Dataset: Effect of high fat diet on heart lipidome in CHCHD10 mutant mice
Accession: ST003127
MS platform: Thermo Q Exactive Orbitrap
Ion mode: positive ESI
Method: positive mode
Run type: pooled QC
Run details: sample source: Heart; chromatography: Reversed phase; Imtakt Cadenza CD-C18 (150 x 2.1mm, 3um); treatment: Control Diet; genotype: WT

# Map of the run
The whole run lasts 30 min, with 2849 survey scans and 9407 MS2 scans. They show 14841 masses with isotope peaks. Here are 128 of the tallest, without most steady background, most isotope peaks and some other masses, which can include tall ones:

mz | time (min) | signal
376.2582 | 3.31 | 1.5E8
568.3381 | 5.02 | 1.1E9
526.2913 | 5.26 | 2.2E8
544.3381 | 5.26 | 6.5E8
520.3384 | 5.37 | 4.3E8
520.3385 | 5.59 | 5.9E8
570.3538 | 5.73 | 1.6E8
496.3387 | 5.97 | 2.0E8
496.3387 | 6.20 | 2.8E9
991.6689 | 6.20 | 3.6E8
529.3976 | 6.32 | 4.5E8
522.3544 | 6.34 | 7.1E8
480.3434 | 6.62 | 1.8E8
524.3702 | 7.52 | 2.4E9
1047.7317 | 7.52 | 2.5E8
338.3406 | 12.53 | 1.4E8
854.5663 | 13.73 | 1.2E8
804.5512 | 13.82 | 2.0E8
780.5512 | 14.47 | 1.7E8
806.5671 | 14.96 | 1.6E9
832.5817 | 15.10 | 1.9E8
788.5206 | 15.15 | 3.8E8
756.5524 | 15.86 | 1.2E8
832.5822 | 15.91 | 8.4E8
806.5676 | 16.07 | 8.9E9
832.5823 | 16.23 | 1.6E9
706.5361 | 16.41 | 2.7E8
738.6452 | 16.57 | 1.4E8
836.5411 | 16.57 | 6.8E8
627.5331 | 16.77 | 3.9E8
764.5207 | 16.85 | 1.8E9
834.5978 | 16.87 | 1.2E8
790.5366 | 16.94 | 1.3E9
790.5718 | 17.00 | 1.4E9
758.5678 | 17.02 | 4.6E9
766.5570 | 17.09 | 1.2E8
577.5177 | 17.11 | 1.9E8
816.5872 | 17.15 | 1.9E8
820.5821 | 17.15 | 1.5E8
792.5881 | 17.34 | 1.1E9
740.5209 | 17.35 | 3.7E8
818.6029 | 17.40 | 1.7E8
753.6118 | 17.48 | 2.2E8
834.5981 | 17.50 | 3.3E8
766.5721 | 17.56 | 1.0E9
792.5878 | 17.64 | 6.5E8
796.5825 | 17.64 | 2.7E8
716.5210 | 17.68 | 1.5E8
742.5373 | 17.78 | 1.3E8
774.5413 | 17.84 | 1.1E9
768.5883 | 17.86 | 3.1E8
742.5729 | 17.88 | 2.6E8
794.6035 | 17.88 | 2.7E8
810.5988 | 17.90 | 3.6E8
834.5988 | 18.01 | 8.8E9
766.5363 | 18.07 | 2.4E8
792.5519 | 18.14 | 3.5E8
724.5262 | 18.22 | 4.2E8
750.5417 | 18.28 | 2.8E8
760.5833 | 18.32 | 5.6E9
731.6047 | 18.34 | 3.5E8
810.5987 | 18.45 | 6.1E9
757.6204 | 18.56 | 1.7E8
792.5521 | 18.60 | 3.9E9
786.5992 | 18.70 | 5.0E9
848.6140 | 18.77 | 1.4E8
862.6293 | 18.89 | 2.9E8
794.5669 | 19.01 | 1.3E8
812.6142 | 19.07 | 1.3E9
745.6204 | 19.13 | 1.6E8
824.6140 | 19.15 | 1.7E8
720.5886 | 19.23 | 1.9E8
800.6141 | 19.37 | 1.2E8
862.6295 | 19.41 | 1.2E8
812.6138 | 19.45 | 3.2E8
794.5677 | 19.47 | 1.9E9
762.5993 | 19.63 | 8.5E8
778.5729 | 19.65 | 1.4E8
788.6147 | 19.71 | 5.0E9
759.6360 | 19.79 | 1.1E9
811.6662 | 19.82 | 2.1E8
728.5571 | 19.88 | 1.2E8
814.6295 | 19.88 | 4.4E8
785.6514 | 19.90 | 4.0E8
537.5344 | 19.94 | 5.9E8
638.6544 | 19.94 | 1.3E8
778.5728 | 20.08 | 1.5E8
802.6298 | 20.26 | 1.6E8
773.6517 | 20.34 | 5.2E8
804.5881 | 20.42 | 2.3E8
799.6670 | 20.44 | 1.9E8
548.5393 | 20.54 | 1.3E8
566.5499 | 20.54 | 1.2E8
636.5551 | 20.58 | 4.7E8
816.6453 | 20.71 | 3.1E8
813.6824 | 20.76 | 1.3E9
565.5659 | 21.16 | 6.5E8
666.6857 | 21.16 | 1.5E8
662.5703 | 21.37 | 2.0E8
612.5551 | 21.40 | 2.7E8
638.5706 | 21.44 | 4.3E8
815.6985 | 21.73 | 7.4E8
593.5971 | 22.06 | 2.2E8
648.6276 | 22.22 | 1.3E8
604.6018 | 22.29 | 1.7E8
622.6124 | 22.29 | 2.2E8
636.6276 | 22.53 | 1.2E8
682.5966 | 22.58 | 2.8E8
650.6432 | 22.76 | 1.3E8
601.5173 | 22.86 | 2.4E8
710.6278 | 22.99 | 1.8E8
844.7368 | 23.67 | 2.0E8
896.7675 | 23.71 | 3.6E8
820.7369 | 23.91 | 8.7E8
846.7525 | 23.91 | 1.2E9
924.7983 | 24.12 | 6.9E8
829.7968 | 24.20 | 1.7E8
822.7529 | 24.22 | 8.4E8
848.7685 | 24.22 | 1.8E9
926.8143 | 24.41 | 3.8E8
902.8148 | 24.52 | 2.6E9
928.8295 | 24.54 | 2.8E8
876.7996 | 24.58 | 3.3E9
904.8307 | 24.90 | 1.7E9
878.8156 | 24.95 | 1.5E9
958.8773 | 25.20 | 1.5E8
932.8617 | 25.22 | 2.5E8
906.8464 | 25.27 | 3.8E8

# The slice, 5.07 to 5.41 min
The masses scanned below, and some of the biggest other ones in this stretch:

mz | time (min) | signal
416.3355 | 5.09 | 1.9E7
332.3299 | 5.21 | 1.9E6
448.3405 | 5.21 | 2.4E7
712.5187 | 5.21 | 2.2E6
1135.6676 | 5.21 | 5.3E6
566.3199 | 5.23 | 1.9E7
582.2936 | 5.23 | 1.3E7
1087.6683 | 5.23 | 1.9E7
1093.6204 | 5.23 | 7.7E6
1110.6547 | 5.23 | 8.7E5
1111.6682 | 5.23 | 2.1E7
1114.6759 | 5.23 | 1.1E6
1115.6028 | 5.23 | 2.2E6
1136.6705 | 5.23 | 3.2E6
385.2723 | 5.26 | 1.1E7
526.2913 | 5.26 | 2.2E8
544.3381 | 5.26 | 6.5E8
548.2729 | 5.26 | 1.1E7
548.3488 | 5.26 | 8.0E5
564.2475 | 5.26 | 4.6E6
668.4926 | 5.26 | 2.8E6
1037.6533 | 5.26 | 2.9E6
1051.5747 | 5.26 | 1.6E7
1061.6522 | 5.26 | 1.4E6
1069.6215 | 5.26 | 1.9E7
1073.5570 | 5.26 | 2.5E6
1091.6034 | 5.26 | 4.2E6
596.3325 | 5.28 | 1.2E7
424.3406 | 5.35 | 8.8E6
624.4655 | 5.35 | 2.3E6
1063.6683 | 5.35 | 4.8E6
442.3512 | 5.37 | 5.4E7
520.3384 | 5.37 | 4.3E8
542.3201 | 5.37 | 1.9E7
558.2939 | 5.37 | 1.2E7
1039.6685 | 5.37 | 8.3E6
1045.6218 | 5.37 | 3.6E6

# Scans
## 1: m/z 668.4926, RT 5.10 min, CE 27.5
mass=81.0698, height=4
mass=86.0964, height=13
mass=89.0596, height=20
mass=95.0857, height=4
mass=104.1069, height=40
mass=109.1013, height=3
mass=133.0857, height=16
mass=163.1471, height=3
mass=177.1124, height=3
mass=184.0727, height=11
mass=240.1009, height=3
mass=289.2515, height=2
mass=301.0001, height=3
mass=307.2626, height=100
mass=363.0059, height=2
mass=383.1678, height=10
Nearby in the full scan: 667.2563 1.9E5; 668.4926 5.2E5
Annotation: Best ion formula, uncertain: C34H70NO11+. (p = 0.73).
Peak formulas, by exact mass: 307.2626 C20H35O2+; 133.0857 C6H13O3+; 89.0596 C4H9O2+

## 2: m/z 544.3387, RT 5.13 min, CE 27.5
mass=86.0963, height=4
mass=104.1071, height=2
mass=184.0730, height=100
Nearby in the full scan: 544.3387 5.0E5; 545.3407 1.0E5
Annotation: A weak lead: LPC 20:4, C28H50NO7P, [M+H]+. (p = 0.53)

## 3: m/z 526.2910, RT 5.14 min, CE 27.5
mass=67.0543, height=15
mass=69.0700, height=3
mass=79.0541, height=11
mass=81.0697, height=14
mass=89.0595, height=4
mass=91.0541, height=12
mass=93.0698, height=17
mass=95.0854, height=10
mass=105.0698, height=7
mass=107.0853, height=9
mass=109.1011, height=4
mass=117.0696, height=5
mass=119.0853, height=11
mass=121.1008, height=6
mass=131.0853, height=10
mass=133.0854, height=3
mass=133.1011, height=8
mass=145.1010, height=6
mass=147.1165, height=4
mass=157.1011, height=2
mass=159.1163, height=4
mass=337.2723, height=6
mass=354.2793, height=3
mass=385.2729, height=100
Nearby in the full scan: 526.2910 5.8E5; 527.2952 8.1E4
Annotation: Fragments are those of a lysophosphatidylethanolamine. Mass fits LPE 22:6, C27H44NO7P, as [M+H]+.
Peak formulas, by exact mass: 385.2729 C25H37O3+; 337.2723 C21H37O3+; 145.1010 C11H13+; 133.1011 C10H13+; 131.0853 C10H11+; 121.1008 C9H13+; 119.0853 C9H11+; 117.0696 C9H9+; 107.0853 C8H11+; 105.0698 C8H9+; 95.0854 C7H11+; 93.0698 C7H9+; 91.0541 C7H7+; 81.0697 C6H9+; 79.0541 C6H7+; 67.0543 C5H7+

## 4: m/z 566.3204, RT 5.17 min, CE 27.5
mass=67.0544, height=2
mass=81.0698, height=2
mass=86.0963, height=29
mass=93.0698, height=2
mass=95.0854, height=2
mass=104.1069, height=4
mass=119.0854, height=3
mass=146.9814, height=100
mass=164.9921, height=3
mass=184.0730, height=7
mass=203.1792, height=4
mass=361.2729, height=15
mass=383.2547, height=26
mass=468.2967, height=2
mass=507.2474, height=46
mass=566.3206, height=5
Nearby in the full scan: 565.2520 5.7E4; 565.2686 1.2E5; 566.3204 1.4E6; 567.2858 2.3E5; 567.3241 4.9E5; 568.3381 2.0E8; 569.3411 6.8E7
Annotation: Comes out with scan 2, and together they fit one molecule, C28H50NO7P, as [M+H]+ there and [M+Na]+ here. So this ion is probably C28H50NNaO7P+.
Peak formulas, by exact mass: 566.3206 C28H50NNaO7P+ precursor; 507.2474 C25H41NaO7P+; 361.2729 C23H37O3+; 146.9814 C2H5NaO4P+; 104.1069 C5H14NO+; 86.0963 C5H12N+

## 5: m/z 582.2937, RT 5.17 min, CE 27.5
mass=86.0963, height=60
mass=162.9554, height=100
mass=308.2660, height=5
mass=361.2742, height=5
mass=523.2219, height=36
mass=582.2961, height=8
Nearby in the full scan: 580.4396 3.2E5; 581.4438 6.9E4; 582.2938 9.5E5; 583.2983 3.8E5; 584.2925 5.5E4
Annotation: Appears at about the same time as scan 2, and together they fit one molecule, C28H50NO7P, as [M+H]+ there and [M+K]+ here. That would make the ion C28H50KNO7P+.
Peak formulas, by exact mass: 582.2961 C28H50KNO7P+ precursor; 523.2219 C25H41KO7P+; 361.2742 C23H37O3+; 162.9554 C2H5KO4P+; 86.0963 C5H12N+

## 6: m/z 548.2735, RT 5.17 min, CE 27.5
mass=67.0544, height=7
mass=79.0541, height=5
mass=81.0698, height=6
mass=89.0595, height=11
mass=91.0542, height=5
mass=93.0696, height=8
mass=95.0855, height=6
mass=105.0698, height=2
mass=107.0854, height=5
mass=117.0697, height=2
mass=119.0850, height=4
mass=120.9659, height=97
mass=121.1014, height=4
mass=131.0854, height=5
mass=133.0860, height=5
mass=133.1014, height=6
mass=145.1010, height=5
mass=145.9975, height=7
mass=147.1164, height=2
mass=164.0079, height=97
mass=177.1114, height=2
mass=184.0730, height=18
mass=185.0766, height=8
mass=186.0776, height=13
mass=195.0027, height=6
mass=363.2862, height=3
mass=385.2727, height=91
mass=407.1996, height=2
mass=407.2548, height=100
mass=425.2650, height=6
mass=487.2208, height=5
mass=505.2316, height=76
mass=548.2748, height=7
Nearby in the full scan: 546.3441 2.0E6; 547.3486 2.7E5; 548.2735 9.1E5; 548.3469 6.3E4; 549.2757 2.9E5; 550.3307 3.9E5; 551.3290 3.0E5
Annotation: Comes out with scan 3, and the two masses fit one molecule, C27H44NO7P, as [M+H]+ there and [M+Na]+ here. That would make the ion C27H44NNaO7P+.
Peak formulas, by exact mass: 548.2748 C27H44NNaO7P+ precursor; 505.2316 C25H39NaO7P+; 487.2208 C25H37NaO6P+; 407.2548 C25H36NaO3+; 385.2727 C25H37O3+; 195.0027 C3H9NaO6P+; 164.0079 C2H8NNaO4P+; 145.9975 C2H6NNaO3P+; 145.1010 C11H13+; 133.1014 C10H13+; 131.0854 C10H11+; 121.1014 C9H13+; 119.0850 C9H11+; 107.0854 C8H11+; 95.0855 C7H11+; 93.0696 C7H9+; 91.0542 C7H7+; 81.0698 C6H9+; 79.0541 C6H7+; 67.0544 C5H7+

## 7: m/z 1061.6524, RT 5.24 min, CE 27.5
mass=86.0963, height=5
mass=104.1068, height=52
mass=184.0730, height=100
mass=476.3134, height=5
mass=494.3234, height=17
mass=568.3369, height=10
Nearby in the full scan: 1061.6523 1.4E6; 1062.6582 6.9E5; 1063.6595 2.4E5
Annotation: Best ion formula, uncertain: C52H100N2NaO14P2+. A better scan would help confirm this. (p = 0.89).
Peak formulas, by exact mass: 104.1068 C5H14NO+; 86.0963 C5H12N+

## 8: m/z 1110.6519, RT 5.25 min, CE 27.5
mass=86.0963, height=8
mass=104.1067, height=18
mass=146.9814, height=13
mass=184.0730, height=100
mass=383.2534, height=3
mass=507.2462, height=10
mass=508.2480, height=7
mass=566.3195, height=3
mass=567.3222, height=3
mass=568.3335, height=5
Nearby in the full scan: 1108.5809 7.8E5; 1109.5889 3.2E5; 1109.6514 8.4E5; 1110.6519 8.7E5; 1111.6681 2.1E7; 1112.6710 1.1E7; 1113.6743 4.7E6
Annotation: Best ion formula, uncertain: C56H100N2NaO14P2+. The selected precursor is its M+1 isotope peak. (p = 0.87)

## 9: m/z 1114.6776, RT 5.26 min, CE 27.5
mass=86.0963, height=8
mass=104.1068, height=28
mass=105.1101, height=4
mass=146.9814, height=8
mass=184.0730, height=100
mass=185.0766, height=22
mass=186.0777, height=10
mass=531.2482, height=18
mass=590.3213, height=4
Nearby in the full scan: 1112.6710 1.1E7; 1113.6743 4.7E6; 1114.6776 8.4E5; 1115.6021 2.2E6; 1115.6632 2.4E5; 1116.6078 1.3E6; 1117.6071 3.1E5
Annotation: Fragments with one fitting formula: 104.1068 C5H14NO+, 86.0963 C5H12N+. Possible markers: 104.1068 (choline).

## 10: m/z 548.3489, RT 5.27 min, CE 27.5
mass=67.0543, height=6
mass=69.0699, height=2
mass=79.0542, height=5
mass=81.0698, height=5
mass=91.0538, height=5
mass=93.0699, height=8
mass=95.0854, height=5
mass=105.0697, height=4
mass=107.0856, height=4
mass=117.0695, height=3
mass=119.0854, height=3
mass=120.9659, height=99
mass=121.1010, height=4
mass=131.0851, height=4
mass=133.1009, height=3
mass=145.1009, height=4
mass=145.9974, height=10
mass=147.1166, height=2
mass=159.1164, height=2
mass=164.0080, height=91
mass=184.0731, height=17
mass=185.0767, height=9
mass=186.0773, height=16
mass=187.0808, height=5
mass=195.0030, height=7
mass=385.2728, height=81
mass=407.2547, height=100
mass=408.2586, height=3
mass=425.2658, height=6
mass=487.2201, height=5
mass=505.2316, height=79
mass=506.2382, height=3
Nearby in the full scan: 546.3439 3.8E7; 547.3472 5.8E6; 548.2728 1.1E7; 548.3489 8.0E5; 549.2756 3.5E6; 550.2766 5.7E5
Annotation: Fragments with one fitting formula: 95.0854 C7H11+, 93.0699 C7H9+, 91.0538 C7H7+, 67.0543 C5H7+. The spectrum may be mixed.

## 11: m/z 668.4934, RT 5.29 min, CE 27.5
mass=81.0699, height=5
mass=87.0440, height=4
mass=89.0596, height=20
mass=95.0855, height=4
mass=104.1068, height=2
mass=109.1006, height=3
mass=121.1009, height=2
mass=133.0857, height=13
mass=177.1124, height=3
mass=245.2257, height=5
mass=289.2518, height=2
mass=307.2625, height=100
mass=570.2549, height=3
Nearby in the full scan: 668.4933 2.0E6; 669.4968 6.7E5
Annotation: C34H70NO11+; most likely C34H66O11 as [M+NH4]+. No structure assigned. (p = 0.73).
Ranked candidates for C34H66O11 [M+NH4]+: CCCCCCC(O)CC=CCCCCCCCC(=O)OCCOCCOCCOCCOCCOCCOCCOCCO (in silico): 0.12; not listed: 0.88
Peak formulas, by exact mass: 307.2625 C20H35O2+; 245.2257 C18H29+; 133.0857 C6H13O3+; 95.0855 C7H11+; 89.0596 C4H9O2+; 81.0699 C6H9+

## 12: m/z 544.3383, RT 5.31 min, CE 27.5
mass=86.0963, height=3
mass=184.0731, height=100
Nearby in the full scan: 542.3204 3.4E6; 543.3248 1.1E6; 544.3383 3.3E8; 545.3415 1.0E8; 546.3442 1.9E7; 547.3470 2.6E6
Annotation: A weak lead: LPC 20:4, C28H50NO7P, [M+H]+. (p = 0.53)

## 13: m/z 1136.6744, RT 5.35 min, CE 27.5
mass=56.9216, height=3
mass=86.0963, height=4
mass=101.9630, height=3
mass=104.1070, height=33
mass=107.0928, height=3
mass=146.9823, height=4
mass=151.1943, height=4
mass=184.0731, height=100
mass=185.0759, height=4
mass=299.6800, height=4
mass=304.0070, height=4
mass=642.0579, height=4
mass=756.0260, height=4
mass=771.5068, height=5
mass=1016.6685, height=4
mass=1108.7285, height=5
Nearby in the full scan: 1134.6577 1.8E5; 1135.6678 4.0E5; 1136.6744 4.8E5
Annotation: Best ion formula, uncertain: C60H101N2O14P2+. The selected precursor is its M+1 isotope peak. (p = 0.83)

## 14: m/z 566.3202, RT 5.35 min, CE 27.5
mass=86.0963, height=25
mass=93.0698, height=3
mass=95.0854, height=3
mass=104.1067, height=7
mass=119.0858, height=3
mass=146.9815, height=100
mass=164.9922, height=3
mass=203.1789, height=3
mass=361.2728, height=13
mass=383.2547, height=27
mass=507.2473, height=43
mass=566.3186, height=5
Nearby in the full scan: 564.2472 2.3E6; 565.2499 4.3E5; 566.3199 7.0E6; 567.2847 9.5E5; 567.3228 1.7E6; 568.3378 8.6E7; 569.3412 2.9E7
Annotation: This mass peaks at the same time as that of scan 2, and together they fit one molecule, C28H50NO7P, as [M+H]+ there and [M+Na]+ here. That would make the ion C28H50NNaO7P+.
Peak formulas, by exact mass: 566.3186 C28H50NNaO7P+ precursor; 507.2473 C25H41NaO7P+; 361.2728 C23H37O3+; 146.9815 C2H5NaO4P+; 104.1067 C5H14NO+; 86.0963 C5H12N+

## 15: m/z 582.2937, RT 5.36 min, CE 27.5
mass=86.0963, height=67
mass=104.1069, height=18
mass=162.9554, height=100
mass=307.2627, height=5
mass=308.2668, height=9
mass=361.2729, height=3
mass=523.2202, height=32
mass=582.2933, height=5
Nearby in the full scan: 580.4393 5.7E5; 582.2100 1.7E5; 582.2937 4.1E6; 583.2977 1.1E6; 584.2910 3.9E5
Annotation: This mass peaks at the same time as that of scan 2, and together they fit one molecule, C28H50NO7P, as [M+H]+ there and [M+K]+ here. So this ion is probably C28H50KNO7P+.
Peak formulas, by exact mass: 582.2933 C28H50KNO7P+ precursor; 523.2202 C25H41KO7P+; 307.2627 C20H35O2+; 162.9554 C2H5KO4P+; 104.1069 C5H14NO+; 86.0963 C5H12N+

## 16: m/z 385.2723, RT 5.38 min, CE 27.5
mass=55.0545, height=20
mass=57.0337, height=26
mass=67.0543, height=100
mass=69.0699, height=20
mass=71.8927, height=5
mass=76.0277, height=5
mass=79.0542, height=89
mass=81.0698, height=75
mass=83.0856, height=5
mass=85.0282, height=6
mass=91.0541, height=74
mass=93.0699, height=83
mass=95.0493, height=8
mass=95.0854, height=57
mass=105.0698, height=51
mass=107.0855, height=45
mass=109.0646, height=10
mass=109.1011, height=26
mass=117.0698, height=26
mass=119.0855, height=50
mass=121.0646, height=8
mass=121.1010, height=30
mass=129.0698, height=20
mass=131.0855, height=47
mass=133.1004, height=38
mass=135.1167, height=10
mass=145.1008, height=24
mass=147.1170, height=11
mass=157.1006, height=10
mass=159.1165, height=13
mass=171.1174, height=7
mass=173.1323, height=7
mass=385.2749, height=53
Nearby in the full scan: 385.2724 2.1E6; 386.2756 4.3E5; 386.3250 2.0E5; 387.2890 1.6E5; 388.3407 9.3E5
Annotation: This mass peaks at the same time as that of scan 3, whose fragments include this mass, so it may be a piece broken off in the ion source. Going by this scan only: The ion is C25H37O3+. (p = 0.99).
Peak formulas, by exact mass: 385.2749 C25H37O3+ precursor; 173.1323 C13H17+; 171.1174 C13H15+; 159.1165 C12H15+; 157.1006 C12H13+; 147.1170 C11H15+; 145.1008 C11H13+; 135.1167 C10H15+; 133.1004 C10H13+; 131.0855 C10H11+; 129.0698 C10H9+; 121.1010 C9H13+; 121.0646 C8H9O+; 119.0855 C9H11+; 117.0698 C9H9+; 109.1011 C8H13+; 109.0646 C7H9O+; 107.0855 C8H11+; 105.0698 C8H9+; 95.0854 C7H11+; 95.0493 C6H7O+; 93.0699 C7H9+; 91.0541 C7H7+; 85.0282 C4H5O2+; 83.0856 C6H11+; 81.0698 C6H9+; 79.0542 C6H7+; 69.0699 C5H9+; 67.0543 C5H7+; 57.0337 C3H5O+; 55.0545 C4H7+

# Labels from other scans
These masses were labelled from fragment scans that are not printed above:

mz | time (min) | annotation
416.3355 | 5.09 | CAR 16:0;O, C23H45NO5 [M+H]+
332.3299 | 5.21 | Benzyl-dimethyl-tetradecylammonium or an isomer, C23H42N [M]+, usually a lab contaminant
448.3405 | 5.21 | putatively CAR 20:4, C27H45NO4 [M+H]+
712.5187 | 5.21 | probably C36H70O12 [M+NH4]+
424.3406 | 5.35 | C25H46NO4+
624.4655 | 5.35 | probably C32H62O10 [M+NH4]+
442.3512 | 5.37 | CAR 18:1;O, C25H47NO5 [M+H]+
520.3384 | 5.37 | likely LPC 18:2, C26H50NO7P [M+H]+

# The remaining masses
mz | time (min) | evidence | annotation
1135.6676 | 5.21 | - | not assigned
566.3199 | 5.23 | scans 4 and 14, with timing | probably [M+Na]+ of the molecule that gives 544.3381 (tentatively LPC 20:4)
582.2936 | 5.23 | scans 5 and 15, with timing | probably [M+K]+ of the molecule that gives 544.3381 (tentatively LPC 20:4)
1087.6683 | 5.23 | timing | probably [2M+H]+ of the molecule that gives 544.3381 (tentatively LPC 20:4)
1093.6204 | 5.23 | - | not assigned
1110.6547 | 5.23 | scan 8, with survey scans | probably an isotope peak of 1109.6500
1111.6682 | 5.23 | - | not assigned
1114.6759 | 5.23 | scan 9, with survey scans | probably an isotope peak of 1111.6682
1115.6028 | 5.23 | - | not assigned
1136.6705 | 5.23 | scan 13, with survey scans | probably an isotope peak of 1135.6676
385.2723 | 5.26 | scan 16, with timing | C25H37O3+, probably an in-source fragment of the molecule that gives 526.2913 (LPE 22:6)
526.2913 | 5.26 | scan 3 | LPE 22:6, C27H44NO7P [M+H]+
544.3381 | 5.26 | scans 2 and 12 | tentatively LPC 20:4, C28H50NO7P [M+H]+
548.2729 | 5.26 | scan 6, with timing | probably [M+Na]+ of the molecule that gives 526.2913 (LPE 22:6)
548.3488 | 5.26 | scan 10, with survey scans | probably an isotope peak of 544.3381
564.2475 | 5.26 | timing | probably [M+K]+ of the molecule that gives 526.2913 (LPE 22:6)
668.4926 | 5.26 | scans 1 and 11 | probably C34H66O11 [M+NH4]+
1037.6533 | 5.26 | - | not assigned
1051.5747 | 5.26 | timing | probably [2M+H]+ of the molecule that gives 526.2913 (LPE 22:6)
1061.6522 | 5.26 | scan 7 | tentatively C52H100N2NaO14P2+
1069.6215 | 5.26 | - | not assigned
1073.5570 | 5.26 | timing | probably [2M+Na]+ of the molecule that gives 526.2913 (LPE 22:6)
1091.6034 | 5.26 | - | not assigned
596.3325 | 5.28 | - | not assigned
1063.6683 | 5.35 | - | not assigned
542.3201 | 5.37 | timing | probably [M+Na]+ of the molecule that gives 520.3384 (likely LPC 18:2)
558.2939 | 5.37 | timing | probably [M+K]+ of the molecule that gives 520.3384 (likely LPC 18:2)
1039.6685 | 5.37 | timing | probably [2M+H]+ of the molecule that gives 520.3384 (likely LPC 18:2)
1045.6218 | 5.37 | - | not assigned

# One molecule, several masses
- At 5.26 min, 6 masses probably come from one molecule, LPE 22:6 (C27H44NO7P): 526.2913 [M+H]+, 548.2729 [M+Na]+, 564.2475 [M+K]+, 1051.5747 [2M+H]+, 1073.5570 [2M+Na]+ and 385.2723 fragment.
- At 5.26 min, 4 masses probably come from one molecule, tentatively LPC 20:4 (C28H50NO7P): 544.3381 [M+H]+, 566.3199 [M+Na]+, 582.2936 [M+K]+ and 1087.6683 [2M+H]+.
- At 5.37 min, 4 masses probably come from one molecule, likely LPC 18:2 (C26H50NO7P): 520.3384 [M+H]+, 542.3201 [M+Na]+, 558.2939 [M+K]+ and 1039.6685 [2M+H]+.